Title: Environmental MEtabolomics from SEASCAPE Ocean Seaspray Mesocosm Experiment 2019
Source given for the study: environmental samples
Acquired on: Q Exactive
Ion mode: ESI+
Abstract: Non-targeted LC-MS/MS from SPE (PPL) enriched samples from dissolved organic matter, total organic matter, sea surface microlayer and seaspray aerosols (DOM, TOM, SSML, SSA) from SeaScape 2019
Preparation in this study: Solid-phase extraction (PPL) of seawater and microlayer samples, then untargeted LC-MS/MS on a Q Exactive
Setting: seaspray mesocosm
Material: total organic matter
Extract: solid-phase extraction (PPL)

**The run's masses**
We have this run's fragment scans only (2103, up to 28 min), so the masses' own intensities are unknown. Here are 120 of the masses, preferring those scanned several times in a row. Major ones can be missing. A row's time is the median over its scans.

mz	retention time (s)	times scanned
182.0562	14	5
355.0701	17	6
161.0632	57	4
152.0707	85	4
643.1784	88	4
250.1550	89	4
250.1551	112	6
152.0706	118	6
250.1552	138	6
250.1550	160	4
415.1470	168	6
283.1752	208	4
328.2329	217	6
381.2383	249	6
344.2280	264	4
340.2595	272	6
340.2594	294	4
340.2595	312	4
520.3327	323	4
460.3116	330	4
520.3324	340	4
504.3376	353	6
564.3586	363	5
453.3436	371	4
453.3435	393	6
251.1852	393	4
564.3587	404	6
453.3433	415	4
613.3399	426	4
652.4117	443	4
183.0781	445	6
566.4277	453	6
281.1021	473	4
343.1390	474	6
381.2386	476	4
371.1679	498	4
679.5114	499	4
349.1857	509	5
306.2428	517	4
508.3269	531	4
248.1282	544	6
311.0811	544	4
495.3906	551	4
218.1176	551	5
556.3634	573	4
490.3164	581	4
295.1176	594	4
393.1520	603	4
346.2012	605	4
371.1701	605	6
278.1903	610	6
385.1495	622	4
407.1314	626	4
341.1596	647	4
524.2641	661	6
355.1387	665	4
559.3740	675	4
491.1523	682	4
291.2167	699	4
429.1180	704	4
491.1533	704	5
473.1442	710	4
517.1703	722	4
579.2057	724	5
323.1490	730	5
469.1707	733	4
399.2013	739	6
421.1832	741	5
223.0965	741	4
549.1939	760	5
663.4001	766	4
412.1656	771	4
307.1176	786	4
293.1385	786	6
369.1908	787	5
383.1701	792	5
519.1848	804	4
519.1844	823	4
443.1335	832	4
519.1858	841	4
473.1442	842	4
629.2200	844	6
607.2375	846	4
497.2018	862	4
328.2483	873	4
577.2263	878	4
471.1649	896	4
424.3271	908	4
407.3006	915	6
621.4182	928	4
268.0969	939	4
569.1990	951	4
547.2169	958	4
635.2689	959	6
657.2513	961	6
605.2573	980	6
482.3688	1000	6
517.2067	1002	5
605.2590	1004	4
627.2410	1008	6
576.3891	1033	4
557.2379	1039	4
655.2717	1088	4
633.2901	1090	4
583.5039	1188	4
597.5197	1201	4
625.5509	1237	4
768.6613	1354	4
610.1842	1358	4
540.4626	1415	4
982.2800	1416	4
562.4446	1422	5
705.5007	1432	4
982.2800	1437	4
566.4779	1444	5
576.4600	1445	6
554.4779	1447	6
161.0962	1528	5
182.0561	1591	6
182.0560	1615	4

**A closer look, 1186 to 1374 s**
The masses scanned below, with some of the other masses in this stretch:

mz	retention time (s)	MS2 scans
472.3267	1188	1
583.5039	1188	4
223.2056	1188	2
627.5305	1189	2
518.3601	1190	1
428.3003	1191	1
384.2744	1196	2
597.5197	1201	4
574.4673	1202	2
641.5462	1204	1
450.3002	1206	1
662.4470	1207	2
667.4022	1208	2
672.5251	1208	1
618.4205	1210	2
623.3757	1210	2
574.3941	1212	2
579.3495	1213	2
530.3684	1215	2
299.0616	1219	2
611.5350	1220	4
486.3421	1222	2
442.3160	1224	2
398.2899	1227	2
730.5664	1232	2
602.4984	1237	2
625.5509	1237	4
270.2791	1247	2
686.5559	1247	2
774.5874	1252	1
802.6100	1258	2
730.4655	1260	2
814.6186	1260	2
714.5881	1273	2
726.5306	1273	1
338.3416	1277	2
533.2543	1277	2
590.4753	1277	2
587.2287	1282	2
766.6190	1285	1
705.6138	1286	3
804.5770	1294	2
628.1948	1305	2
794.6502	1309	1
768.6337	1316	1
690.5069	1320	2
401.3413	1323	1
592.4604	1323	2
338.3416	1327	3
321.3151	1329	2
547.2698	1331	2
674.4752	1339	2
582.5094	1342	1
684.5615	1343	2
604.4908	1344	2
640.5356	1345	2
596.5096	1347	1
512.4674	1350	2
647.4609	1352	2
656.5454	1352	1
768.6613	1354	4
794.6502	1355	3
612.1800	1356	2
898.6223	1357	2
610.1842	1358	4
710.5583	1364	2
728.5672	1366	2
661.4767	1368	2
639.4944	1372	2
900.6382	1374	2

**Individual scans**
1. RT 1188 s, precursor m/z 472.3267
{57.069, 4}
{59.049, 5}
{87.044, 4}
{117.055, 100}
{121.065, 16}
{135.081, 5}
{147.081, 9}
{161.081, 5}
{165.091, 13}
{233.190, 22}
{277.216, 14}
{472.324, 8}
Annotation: C25H46NO7+; most likely C25H42O7 as [M+NH4]+. No structure assigned. Confidence 0.97. Class: Benzene and substituted derivatives.
Possible structures for C25H42O7 [M+NH4]+ (probability):
  COC(=O)COCCOCCOCCOCCOc1ccc(C(C)(C)CC(C)(C)C)cc1 (in silico): 0.21
  CCCCCCCCc1ccc(OCCOCCOCCOCCOCC(=O)OC)cc1: 0.04
  not listed: 0.75
Fragment ions:
  472.324 = C25H46NO7+ precursor
  277.216 = C18H29O2+ loss of C7H17NO5
  233.190 = C16H25O+
  165.091 = C10H13O2+
  161.081 = C7H13O4+
  147.081 = C10H11O+
  135.081 = C9H11O+
  121.065 = C8H9O+
  117.055 = C5H9O3+
  87.044 = C4H7O2+
  59.049 = C3H7O+
  57.069 = C4H9+

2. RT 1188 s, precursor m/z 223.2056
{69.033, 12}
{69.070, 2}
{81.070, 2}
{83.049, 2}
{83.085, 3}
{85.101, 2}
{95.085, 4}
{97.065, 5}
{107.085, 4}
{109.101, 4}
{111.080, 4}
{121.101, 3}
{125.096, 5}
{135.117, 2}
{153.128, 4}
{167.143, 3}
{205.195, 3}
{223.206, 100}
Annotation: C15H27O+; most likely C15H26O as [M+H]+. No structure assigned. Confidence 0.95.
Possible structures for C15H26O [M+H]+ (probability):
  3-heptyl-5,5-dimethylcyclohex-2-en-1-one, CCCCCCCC1=CC(=O)CC(C)(C)C1: 0.43
  not listed: 0.57
Fragment ions:
  223.206 = C15H27O+ precursor
  205.195 = C15H25+ loss of H2O
  167.143 = C11H19O+ loss of C4H8
  153.128 = C10H17O+ loss of C5H10
  135.117 = C10H15+ loss of C5H12O
  125.096 = C8H13O+ loss of C7H14
  121.101 = C9H13+ loss of C6H14O
  111.080 = C7H11O+ loss of C8H16
  109.101 = C8H13+ loss of C7H14O
  107.085 = C8H11+ loss of C7H16O
  97.065 = C6H9O+ loss of C9H18
  95.085 = C7H11+ loss of C8H16O
  85.101 = C6H13+ loss of C9H14O
  83.085 = C6H11+ loss of C9H16O
  83.049 = C5H7O+ loss of C10H20
  81.070 = C6H9+ loss of C9H18O
  69.070 = C5H9+ loss of C10H18O
  69.033 = C4H5O+ loss of C11H22

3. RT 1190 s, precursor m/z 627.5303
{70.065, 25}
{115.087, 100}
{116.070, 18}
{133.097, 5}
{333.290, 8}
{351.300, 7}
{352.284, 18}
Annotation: C36H71N2O6+; most likely C36H70N2O6 as [M+H]+. No structure assigned. Confidence 0.91. Class: Carboxylic acids and derivatives.
Fragment ions:
  352.284 = C21H38NO3+
  351.300 = C21H39N2O2+
  333.290 = C21H37N2O+
  133.097 = C5H13N2O2+
  116.070 = C5H10NO2+
  115.087 = C5H11N2O+
  70.065 = C4H8N+

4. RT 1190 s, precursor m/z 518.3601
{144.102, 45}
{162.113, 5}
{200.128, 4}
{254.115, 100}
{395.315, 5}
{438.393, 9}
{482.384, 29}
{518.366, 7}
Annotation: Candidate ion formulas, none certain: C27H53NO6P+, score 0.71. If right, neutral C27H52NO6P, [M+H]+. Under C27H53NO6P+: assigned ions: 438.393 C27H52NO3+, 254.115 C9H21NO5P+, 200.128 C10H18NO3+, 162.113 C7H16NO3+, 144.102 C7H14NO2+. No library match.

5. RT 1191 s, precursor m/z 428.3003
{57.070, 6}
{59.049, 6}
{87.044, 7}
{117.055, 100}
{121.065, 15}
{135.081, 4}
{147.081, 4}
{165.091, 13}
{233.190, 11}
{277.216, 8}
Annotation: C23H42NO6+; most likely C23H38O6 as [M+NH4]+. No structure assigned. Confidence 0.98.
Possible structures for C23H38O6 [M+NH4]+ (probability):
  COC(=O)COCCOCCOCCOc1ccc(C(C)(C)CC(C)(C)C)cc1 (in silico): 0.20
  CCCCCCCCc1ccc(OCCOCCOCCOCC(=O)OC)cc1: 0.04
  not listed: 0.76
Fragment ions:
  277.216 = C18H29O2+ loss of C5H13NO4
  233.190 = C16H25O+ loss of C7H17NO5
  165.091 = C10H13O2+
  147.081 = C10H11O+
  135.081 = C9H11O+
  121.065 = C8H9O+
  117.055 = C5H9O3+
  87.044 = C4H7O2+
  59.049 = C3H7O+
  57.070 = C4H9+

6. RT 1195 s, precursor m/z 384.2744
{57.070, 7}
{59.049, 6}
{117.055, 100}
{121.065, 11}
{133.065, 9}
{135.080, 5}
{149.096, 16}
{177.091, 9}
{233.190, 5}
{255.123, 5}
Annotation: C21H38NO5+; most likely C21H34O5 as [M+NH4]+. No structure assigned. Confidence 0.98. Class: Benzene and substituted derivatives.
Possible structures for C21H34O5 [M+NH4]+ (probability):
  COC(=O)COCCOCCOc1ccc(C(C)(C)CC(C)(C)C)cc1 (in silico): 0.17
  not listed: 0.83
Fragment ions:
  255.123 = C13H19O5+ loss of C8H19N
  233.190 = C16H25O+ loss of C5H13NO4
  177.091 = C11H13O2+
  149.096 = C10H13O+
  135.080 = C9H11O+
  133.065 = C9H9O+
  121.065 = C8H9O+
  117.055 = C5H9O3+
  59.049 = C3H7O+
  57.070 = C4H9+

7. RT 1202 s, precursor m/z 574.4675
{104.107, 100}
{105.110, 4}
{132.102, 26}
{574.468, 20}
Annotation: Ion formula C32H64NO7+; adduct and structure open. Confidence 0.91. Class: Organonitrogen compounds.
Fragment ions:
  574.468 = C32H64NO7+ precursor
  132.102 = C6H14NO2+
  104.107 = C5H14NO+

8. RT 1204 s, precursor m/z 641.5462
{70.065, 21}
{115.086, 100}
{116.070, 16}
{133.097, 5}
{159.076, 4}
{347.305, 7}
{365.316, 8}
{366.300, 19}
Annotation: C37H73N2O6+; most likely C37H72N2O6 as [M+H]+. No structure assigned. Confidence 0.92. Class: Carboxylic acids and derivatives.
Possible structures for C37H72N2O6 [M+H]+ (probability):
  CC(C)CCCCCCCCCCCC(CC(=O)NC(CCCN)C(=O)O)OC(=O)CC(O)CCCCCCCCCC(C)C (in silico): 0.12
  CC(C)CCCCCCCCCCCC(O)CC(=O)NC(CCCN)C(=O)OC(CCCCCCCCCC(C)C)CC(=O)O (in silico): 0.04
  not listed: 0.84
Fragment ions:
  366.300 = C22H40NO3+
  365.316 = C22H41N2O2+
  347.305 = C22H39N2O+
  159.076 = C6H11N2O3+
  133.097 = C5H13N2O2+
  116.070 = C5H10NO2+
  115.086 = C5H11N2O+
  70.065 = C4H8N+

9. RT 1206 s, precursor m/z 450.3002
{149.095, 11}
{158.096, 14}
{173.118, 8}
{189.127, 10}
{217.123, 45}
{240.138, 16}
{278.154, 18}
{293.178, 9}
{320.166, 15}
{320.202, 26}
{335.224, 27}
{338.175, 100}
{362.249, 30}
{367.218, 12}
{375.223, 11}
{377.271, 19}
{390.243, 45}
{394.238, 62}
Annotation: C29H40NO3+; most likely C29H39NO3 as [M+H]+. No structure assigned. Confidence 0.94.
Fragment ions:
  394.238 = C25H32NO3+ loss of C4H8
  390.243 = C26H32NO2+ loss of C3H8O
  377.271 = C26H35NO+•
  338.175 = C21H24NO3+ loss of C8H16
  335.224 = C23H29NO+•
  278.154 = C19H20NO+ loss of C10H20O2
  240.138 = C16H18NO+
  217.123 = C14H17O2+
  189.127 = C13H17O+
  158.096 = C11H12N+
  149.095 = C10H13O+

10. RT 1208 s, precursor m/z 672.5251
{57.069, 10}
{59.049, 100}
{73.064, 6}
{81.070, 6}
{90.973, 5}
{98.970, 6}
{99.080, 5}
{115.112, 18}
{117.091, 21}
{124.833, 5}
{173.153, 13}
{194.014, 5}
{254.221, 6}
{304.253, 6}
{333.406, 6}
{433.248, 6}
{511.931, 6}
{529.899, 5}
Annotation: C34H74NO11+; most likely C34H70O11 as [M+NH4]+. No structure assigned. Confidence 0.93. Class: Organooxygen compounds.
Possible structures for C34H70O11 [M+NH4]+ (probability):
  CCCCOC(C)COC(C)COC(C)COC(C)COC(C)COC(C)COC(C)COC(C)COC(C)COC(C)CO: 0.20
  CCCCOCC(C)OCC(C)OCC(C)OCC(C)OCC(C)OCC(C)OCC(C)OCC(C)OCC(C)OCC(C)O (in silico): 0.18
  not listed: 0.62
Fragment ions:
  173.153 = C10H21O2+
  117.091 = C6H13O2+
  115.112 = C7H15O+
  99.080 = C6H11O+
  81.070 = C6H9+
  73.064 = C4H9O+
  59.049 = C3H7O+
  57.069 = C4H9+

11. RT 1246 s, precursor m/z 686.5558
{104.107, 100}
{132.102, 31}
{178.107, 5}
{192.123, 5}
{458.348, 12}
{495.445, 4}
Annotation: C39H76NO8+; most likely C39H75NO8 as [M+H]+. No structure assigned. Confidence 0.97. Class: Glycerolipids.
Fragment ions:
  458.348 = C25H48NO6+
  192.123 = C8H18NO4+
  178.107 = C7H16NO4+
  132.102 = C6H14NO2+
  104.107 = C5H14NO+

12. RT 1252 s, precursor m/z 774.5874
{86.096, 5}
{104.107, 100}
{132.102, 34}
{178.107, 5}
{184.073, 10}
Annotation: Ion formula probably C46H80NO8+.
Fragment ions:
  178.107 = C7H16NO4+
  132.102 = C6H14NO2+
  104.107 = C5H14NO+
  86.096 = C5H12N+

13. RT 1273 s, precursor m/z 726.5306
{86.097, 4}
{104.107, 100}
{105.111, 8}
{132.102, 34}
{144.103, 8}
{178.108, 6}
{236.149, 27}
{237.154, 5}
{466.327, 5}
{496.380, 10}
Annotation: Level 3: DGTS 34:7 | C44H71NO7 | [M+H]+.
Fragment ions:
  236.149 = C10H22NO5+
  132.102 = C6H14NO2+

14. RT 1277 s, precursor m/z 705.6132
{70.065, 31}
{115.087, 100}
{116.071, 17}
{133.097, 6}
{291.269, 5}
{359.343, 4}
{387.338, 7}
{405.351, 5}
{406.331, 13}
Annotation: C43H81N2O5+; most likely C43H80N2O5 as [M+H]+. No structure assigned. Confidence 0.94. Class: Carboxylic acids and derivatives.
Possible structures for C43H80N2O5 [M+H]+ (probability):
  CCCCCCCCC=CCCCCCCCC(=O)OC(CCCCCCCC=CCCCCCCCC)CC(=O)NC(CCCN)C(=O)O (in silico): 0.19
  CCCCCCCCC=CCCCCCCCC(=O)OC(C=CCCCCCCCC)CCCCCCCCC(=O)NC(CCCN)C(=O)O: 0.06
  not listed: 0.75
Fragment ions:
  406.331 = C25H44NO3+
  133.097 = C5H13N2O2+
  116.071 = C5H10NO2+
  115.087 = C5H11N2O+
  70.065 = C4H8N+

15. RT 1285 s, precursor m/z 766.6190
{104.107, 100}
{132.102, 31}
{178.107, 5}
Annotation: C45H84NO8+; most likely C45H83NO8 as [M+H]+. No structure assigned. Confidence 0.81.
Fragment ions:
  178.107 = C7H16NO4+
  132.102 = C6H14NO2+
  104.107 = C5H14NO+

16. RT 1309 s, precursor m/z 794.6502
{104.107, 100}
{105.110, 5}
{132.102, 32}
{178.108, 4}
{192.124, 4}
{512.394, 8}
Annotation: C47H88NO8+; most likely C47H87NO8 as [M+H]+. No structure assigned. Confidence 0.95.
Fragment ions:
  512.394 = C29H54NO6+
  192.124 = C8H18NO4+
  178.108 = C7H16NO4+
  132.102 = C6H14NO2+
  104.107 = C5H14NO+

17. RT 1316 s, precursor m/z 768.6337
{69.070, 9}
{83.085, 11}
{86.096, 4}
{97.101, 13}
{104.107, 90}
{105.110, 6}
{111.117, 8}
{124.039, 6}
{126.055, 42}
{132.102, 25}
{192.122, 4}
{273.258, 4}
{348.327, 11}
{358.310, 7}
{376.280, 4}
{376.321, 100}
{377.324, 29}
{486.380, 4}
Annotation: Low-mass fragments fit 132.102 C6H14NO2+, 126.055 C6H8NO2+, 124.039 C6H6NO2+, 111.117 C8H15+, 104.107 C5H14NO+, 97.101 C7H13+, 83.085 C6H11+, 69.070 C5H9+. Often a marker: 104.107 (choline); isomers are possible. No formula scored well. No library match.

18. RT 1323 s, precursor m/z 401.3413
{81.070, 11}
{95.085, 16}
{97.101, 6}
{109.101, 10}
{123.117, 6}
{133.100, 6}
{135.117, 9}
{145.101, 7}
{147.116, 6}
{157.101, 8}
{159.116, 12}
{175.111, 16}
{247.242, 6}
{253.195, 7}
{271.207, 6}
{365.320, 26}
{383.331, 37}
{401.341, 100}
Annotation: C27H45O2+; most likely C27H44O2 as [M+H]+. No structure assigned. Confidence 0.87.
Possible structures for C27H44O2 [M+H]+ (probability):
  CC(C)CCCC(C)C1CCC2C3CC(O)C4=CC(=O)CCC4(C)C3CCC12C: 0.15
  CC(C)CCCC(C)C1CCC2C3CCC45OC4C(=O)CCC5(C)C3CCC12C: 0.08
  CC(C)CCCC(C)C1CCC2C3C(O)CC4=CCC(=O)CC4(C)C3CCC12C: 0.07
  not listed: 0.70
Fragment ions:
  401.341 = C27H45O2+ precursor
  383.331 = C27H43O+ loss of H2O
  365.320 = C27H41+ loss of 2 H2O
  247.242 = C18H31+ loss of C9H14O2
  175.111 = C12H15O+
  159.116 = C12H15+
  157.101 = C12H13+
  147.116 = C11H15+
  145.101 = C11H13+
  135.117 = C10H15+
  133.100 = C10H13+
  123.117 = C9H15+
  109.101 = C8H13+
  97.101 = C7H13+
  95.085 = C7H11+
  81.070 = C6H9+

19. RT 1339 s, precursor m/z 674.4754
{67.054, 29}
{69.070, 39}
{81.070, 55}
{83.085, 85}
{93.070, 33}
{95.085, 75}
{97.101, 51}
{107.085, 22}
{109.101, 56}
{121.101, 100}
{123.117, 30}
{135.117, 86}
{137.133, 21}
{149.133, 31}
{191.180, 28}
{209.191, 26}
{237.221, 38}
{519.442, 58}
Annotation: C36H69NO8P+; most likely C36H68NO8P as [M+H]+. No structure assigned. Confidence 1.00. Class: Glycerophospholipids.
Possible structures for C36H68NO8P [M+H]+ (probability):
  CCCCC=CCCCCCCCC(=O)OC(COC(=O)CCCCCCCC=CCCCCCC)COP(=O)(O)OCCNC: 0.11
  CCCCC=CCCCCCCCC(=O)OCC(COP(=O)(O)OCCNC)OC(=O)CCCCCCCC=CCCCCCC: 0.11
  not listed: 0.78
Fragment ions:
  519.442 = C33H59O4+ loss of C3H10NO4P
  237.221 = C16H29O+
  209.191 = C14H25O+
  191.180 = C14H23+
  149.133 = C11H17+
  137.133 = C10H17+
  135.117 = C10H15+
  123.117 = C9H15+
  121.101 = C9H13+
  109.101 = C8H13+
  107.085 = C8H11+
  97.101 = C7H13+
  95.085 = C7H11+
  93.070 = C7H9+
  83.085 = C6H11+
  81.070 = C6H9+
  69.070 = C5H9+
  67.054 = C5H7+

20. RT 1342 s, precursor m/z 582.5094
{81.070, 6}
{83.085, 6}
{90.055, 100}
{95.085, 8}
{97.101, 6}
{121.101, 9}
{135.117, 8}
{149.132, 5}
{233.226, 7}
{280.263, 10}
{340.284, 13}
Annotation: Ion formula C35H68NO5+; adduct and structure open. Confidence 1.00. Class: Carboxylic acids and derivatives.
Fragment ions:
  340.284 = C20H38NO3+
  280.263 = C18H34NO+
  233.226 = C17H29+
  149.132 = C11H17+
  135.117 = C10H15+
  121.101 = C9H13+
  97.101 = C7H13+
  95.085 = C7H11+
  90.055 = C3H8NO2+
  83.085 = C6H11+
  81.070 = C6H9+

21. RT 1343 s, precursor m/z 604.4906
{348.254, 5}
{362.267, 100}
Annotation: C35H67NNaO5+; most likely C35H67NO5 as [M+Na]+. No structure assigned. This ion alone may not settle the call. Confidence 0.92.
Fragment ions:
  362.267 = C20H37NNaO3+

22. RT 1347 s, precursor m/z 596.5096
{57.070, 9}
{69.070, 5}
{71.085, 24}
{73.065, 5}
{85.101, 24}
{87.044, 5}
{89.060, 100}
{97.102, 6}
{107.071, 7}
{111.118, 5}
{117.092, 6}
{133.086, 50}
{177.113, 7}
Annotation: C32H70NO8+; most likely C32H66O8 as [M+NH4]+. No structure assigned. Confidence 0.95. Class: Organooxygen compounds.
Possible structures for C32H66O8 [M+NH4]+ (probability):
  CCCCCCCCCCCCCCCCCCOCCOCCOCCOCCOCCOCCOCCO: 0.51
  not listed: 0.49
Fragment ions:
  117.092 = C6H13O2+
  111.118 = C8H15+
  107.071 = C4H11O3+
  97.102 = C7H13+
  87.044 = C4H7O2+
  85.101 = C6H13+
  73.065 = C4H9O+
  71.085 = C5H11+
  69.070 = C5H9+
  57.070 = C4H9+

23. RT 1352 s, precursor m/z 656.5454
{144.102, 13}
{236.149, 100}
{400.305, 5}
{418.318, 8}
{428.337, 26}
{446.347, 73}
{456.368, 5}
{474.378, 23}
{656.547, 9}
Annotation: Fragments are those of a DGTS or DGTA betaine lipid. Mass fits DGTS 28:0, C38H73NO7, as [M+H]+.
Fragment ions:
  656.547 = C38H74NO7+ precursor
  474.378 = C26H52NO6+ loss of C12H22O
  456.368 = C26H50NO5+
  446.347 = C24H48NO6+
  428.337 = C24H46NO5+
  400.305 = C22H42NO5+
  236.149 = C10H22NO5+
  144.102 = C7H14NO2+

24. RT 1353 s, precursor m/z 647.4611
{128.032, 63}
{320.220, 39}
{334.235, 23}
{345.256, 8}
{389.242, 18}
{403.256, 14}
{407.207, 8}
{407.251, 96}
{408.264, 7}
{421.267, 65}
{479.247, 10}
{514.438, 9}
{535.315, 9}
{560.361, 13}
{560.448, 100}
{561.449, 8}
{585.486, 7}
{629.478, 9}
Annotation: C35H64N2NaO7+; most likely C35H64N2O7 as [M+Na]+. No structure assigned. Confidence 0.82. Class: Carboxylic acids and derivatives. A better scan would help confirm this.
Possible structures for C35H64N2O7 [M+Na]+ (probability):
  CCCCC=CCCCCCCCC(=O)OC(CCCCCCCC)CCCCCCC(=O)NCC(=O)NC(CO)C(=O)O: 0.18
  CC(C)CCCCCCCC=CCCC(=O)OC(CCCCCCCCCC(C)C)CC(=O)NCC(=O)NC(CO)C(=O)O (in silico): 0.07
  CCCCCC=CCCCCCCCC(=O)OC(CCCCCCC)CCCCCCC(=O)NCC(=O)NC(CO)C(=O)O: 0.04
  not listed: 0.71
Fragment ions:
  421.267 = C21H38N2NaO5+
  407.251 = C20H36N2NaO5+
  403.256 = C21H36N2NaO4+
  389.242 = C20H34N2NaO4+
  334.235 = C18H33NNaO3+
  320.220 = C17H31NNaO3+
  128.032 = C3H7NNaO3+

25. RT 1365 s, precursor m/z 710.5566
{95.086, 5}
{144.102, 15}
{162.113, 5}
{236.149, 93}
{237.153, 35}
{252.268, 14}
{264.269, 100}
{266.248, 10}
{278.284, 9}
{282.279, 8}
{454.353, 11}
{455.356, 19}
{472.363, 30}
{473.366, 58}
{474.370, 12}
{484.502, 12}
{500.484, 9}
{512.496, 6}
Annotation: hexosylceramide; HexCer 18:1;O2/17:2; C41H75NO8; [M+H]+.
Fragment ions:
  500.484 = C34H62NO+
  472.363 = C26H50NO6+
  454.353 = C26H48NO5+
  282.279 = C18H36NO+
  278.284 = C19H36N+
  266.248 = C17H32NO+
  264.269 = C18H34N+
  252.268 = C17H34N+
  236.149 = C10H22NO5+
  162.113 = C7H16NO3+
  144.102 = C7H14NO2+
  95.086 = C7H11+

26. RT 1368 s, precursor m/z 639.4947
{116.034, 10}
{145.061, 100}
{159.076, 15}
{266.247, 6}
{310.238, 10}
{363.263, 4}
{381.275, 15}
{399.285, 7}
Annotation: C36H67N2O7+; most likely C36H66N2O7 as [M+H]+. No structure assigned. Confidence 0.98. Class: Carboxylic acids and derivatives.
Possible structures for C36H66N2O7 [M+H]+ (probability):
  CC(C)CCCCCCCC=CCCC(=O)OC(CCCCCCCCCCC(C)C)CC(=O)NCC(=O)NC(CO)C(=O)O: 0.50
  CCCCCC=CCCCCCCCC(=O)OC(CCCCCCCC)CCCCCCC(=O)NCC(=O)NC(CO)C(=O)O: 0.14
  not listed: 0.36
Fragment ions:
  399.285 = C21H39N2O5+
  381.275 = C21H37N2O4+
  310.238 = C18H32NO3+
  266.247 = C17H32NO+
  159.076 = C6H11N2O3+
  145.061 = C5H9N2O3+
  116.034 = C4H6NO3+

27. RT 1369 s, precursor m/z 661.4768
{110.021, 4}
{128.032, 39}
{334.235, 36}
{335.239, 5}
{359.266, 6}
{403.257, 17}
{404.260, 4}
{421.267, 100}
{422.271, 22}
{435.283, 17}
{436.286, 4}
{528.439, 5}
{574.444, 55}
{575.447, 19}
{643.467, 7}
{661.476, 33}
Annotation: Appears at about the same time as scan 26, and the two masses fit one molecule, C36H66N2O7, as [M+H]+ there and [M+Na]+ here. Tentatively CC(C)CCCCCCCC=CCCC(=O)OC(CCCCCCCCCCC(C)C)CC(=O)NCC(=O)NC(CO)C(=O)O or a related isomer (C36H66N2O7, [M+Na]+). Confidence 0.51.
Fragment ions:
  661.476 = C36H66N2NaO7+ precursor
  643.467 = C36H64N2NaO6+ loss of H2O
  574.444 = C33H61NNaO5+ loss of C3H5NO2
  435.283 = C22H40N2NaO5+
  421.267 = C21H38N2NaO5+
  403.257 = C21H36N2NaO4+
  359.266 = C20H36N2NaO2+
  334.235 = C18H33NNaO3+
  128.032 = C3H7NNaO3+
  110.021 = C3H5NNaO2+

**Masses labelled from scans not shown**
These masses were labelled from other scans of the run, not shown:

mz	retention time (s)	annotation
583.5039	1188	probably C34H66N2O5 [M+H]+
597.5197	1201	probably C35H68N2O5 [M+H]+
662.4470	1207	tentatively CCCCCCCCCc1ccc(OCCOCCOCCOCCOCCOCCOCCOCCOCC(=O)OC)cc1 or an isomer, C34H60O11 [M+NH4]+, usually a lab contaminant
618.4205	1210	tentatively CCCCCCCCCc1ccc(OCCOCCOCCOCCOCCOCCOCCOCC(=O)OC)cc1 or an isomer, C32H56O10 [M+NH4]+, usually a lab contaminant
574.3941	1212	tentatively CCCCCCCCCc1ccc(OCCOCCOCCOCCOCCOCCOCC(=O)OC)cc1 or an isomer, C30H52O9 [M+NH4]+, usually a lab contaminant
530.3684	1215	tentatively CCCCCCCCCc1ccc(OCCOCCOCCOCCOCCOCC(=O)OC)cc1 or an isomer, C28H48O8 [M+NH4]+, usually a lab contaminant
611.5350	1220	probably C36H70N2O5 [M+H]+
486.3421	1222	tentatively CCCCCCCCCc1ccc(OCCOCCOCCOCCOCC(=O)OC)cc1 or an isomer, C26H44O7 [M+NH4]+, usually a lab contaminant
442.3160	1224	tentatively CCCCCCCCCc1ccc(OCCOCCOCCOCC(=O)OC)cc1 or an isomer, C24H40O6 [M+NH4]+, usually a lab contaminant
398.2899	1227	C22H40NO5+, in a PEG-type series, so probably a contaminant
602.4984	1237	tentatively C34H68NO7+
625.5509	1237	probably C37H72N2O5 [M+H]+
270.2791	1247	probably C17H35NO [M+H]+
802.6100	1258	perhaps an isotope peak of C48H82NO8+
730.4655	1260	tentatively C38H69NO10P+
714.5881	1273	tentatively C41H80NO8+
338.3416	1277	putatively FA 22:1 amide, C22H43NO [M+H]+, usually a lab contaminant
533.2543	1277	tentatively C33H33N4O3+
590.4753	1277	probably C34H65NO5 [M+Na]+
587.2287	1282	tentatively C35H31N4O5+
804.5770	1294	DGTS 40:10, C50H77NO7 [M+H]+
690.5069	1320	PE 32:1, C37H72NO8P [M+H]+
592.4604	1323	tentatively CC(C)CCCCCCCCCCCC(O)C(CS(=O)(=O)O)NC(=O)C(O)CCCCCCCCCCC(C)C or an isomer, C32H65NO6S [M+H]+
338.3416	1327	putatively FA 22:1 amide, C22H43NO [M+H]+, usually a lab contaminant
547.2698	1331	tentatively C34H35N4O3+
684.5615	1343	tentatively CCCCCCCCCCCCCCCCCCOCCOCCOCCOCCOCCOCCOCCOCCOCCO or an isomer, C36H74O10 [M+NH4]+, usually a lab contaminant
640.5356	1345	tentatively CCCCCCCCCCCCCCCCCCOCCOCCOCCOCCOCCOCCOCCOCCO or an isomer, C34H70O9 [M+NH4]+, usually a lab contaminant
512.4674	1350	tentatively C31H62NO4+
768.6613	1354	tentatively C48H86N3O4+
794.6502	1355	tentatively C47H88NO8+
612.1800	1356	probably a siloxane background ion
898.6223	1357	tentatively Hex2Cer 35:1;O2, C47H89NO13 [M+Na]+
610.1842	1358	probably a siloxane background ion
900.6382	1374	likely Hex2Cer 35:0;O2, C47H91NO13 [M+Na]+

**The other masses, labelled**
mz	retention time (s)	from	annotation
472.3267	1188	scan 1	probably C25H42O7 [M+NH4]+, in a PEG-type series, so probably a contaminant
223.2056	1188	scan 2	probably C15H26O [M+H]+
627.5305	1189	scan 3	probably C36H70N2O6 [M+H]+
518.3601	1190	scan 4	unknown
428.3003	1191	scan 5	probably C23H38O6 [M+NH4]+, in a PEG-type series, so probably a contaminant
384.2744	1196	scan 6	probably C21H34O5 [M+NH4]+, in a PEG-type series, so probably a contaminant
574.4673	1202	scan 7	C32H64NO7+
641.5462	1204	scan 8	probably C37H72N2O6 [M+H]+
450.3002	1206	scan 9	probably C29H39NO3 [M+H]+
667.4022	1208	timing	probably [M+Na]+ of the molecule that gives 662.4470 (C34H60O11), usually a lab contaminant
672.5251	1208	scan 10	probably C34H70O11 [M+NH4]+
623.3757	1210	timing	probably [M+Na]+ of the molecule that gives 618.4205 (C32H56O10), usually a lab contaminant
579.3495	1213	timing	probably [M+Na]+ of the molecule that gives 574.3941 (C30H52O9), usually a lab contaminant
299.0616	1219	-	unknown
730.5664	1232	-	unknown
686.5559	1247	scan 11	probably C39H75NO8 [M+H]+
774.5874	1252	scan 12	tentatively C46H80NO8+
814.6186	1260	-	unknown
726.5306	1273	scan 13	DGTS 34:7, C44H71NO7 [M+H]+
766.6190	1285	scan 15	probably C45H83NO8 [M+H]+
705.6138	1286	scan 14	probably C43H80N2O5 [M+H]+
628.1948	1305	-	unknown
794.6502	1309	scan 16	probably C47H87NO8 [M+H]+
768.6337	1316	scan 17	unknown
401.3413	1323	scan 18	probably C27H44O2 [M+H]+
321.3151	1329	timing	probably [M+H-NH3]+ of the molecule that gives 338.3416 (putatively FA 22:1 amide), usually a lab contaminant
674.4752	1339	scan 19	probably C36H68NO8P [M+H]+
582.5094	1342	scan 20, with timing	probably [M+H]+ of the molecule that gives 604.4908 (C35H67NO5)
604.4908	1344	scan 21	probably C35H67NO5 [M+Na]+
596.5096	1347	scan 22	probably C32H66O8 [M+NH4]+, in a PEG-type series, so probably a contaminant
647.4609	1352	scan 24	probably C35H64N2O7 [M+Na]+
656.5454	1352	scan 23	DGTS 28:0, C38H73NO7 [M+H]+
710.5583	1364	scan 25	HexCer 18:1;O2/17:2, C41H75NO8 [M+H]+
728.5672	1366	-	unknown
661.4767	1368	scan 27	tentatively CC(C)CCCCCCCC=CCCC(=O)OC(CCCCCCCCCCC(C)C)CC(=O)NCC(=O)NC(CO)C(=O)O or an isomer, C36H66N2O7 [M+Na]+
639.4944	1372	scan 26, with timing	probably [M+H]+ of the molecule that gives 661.4767 (C36H66N2O7)

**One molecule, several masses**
- At 1207 s, 2 masses probably come from one molecule, tentatively CCCCCCCCCc1ccc(OCCOCCOCCOCCOCCOCCOCCOCCOCC(=O)OC)cc1 or an isomer (C34H60O11), usually a lab contaminant: 662.4470 [M+NH4]+ and 667.4022 [M+Na]+.
- At 1210 s, 2 masses probably come from one molecule, tentatively CCCCCCCCCc1ccc(OCCOCCOCCOCCOCCOCCOCCOCC(=O)OC)cc1 or an isomer (C32H56O10), usually a lab contaminant: 618.4205 [M+NH4]+ and 623.3757 [M+Na]+.
- At 1212 s, 2 masses probably come from one molecule, tentatively CCCCCCCCCc1ccc(OCCOCCOCCOCCOCCOCCOCC(=O)OC)cc1 or an isomer (C30H52O9), usually a lab contaminant: 574.3941 [M+NH4]+ and 579.3495 [M+Na]+.
- At 1327 s, 2 masses probably come from one molecule, putatively FA 22:1 amide (C22H43NO), usually a lab contaminant: 338.3416 [M+H]+ and 321.3151 [M+H-NH3]+.
- At 1344 s, 2 masses probably come from one molecule, C35H67NO5: 604.4908 [M+Na]+ and 582.5094 [M+H]+.
- At 1368 s, 2 masses probably come from one molecule, tentatively CC(C)CCCCCCCC=CCCC(=O)OC(CCCCCCCCCCC(C)C)CC(=O)NCC(=O)NC(CO)C(=O)O or an isomer (C36H66N2O7): 661.4767 [M+Na]+ and 639.4944 [M+H]+.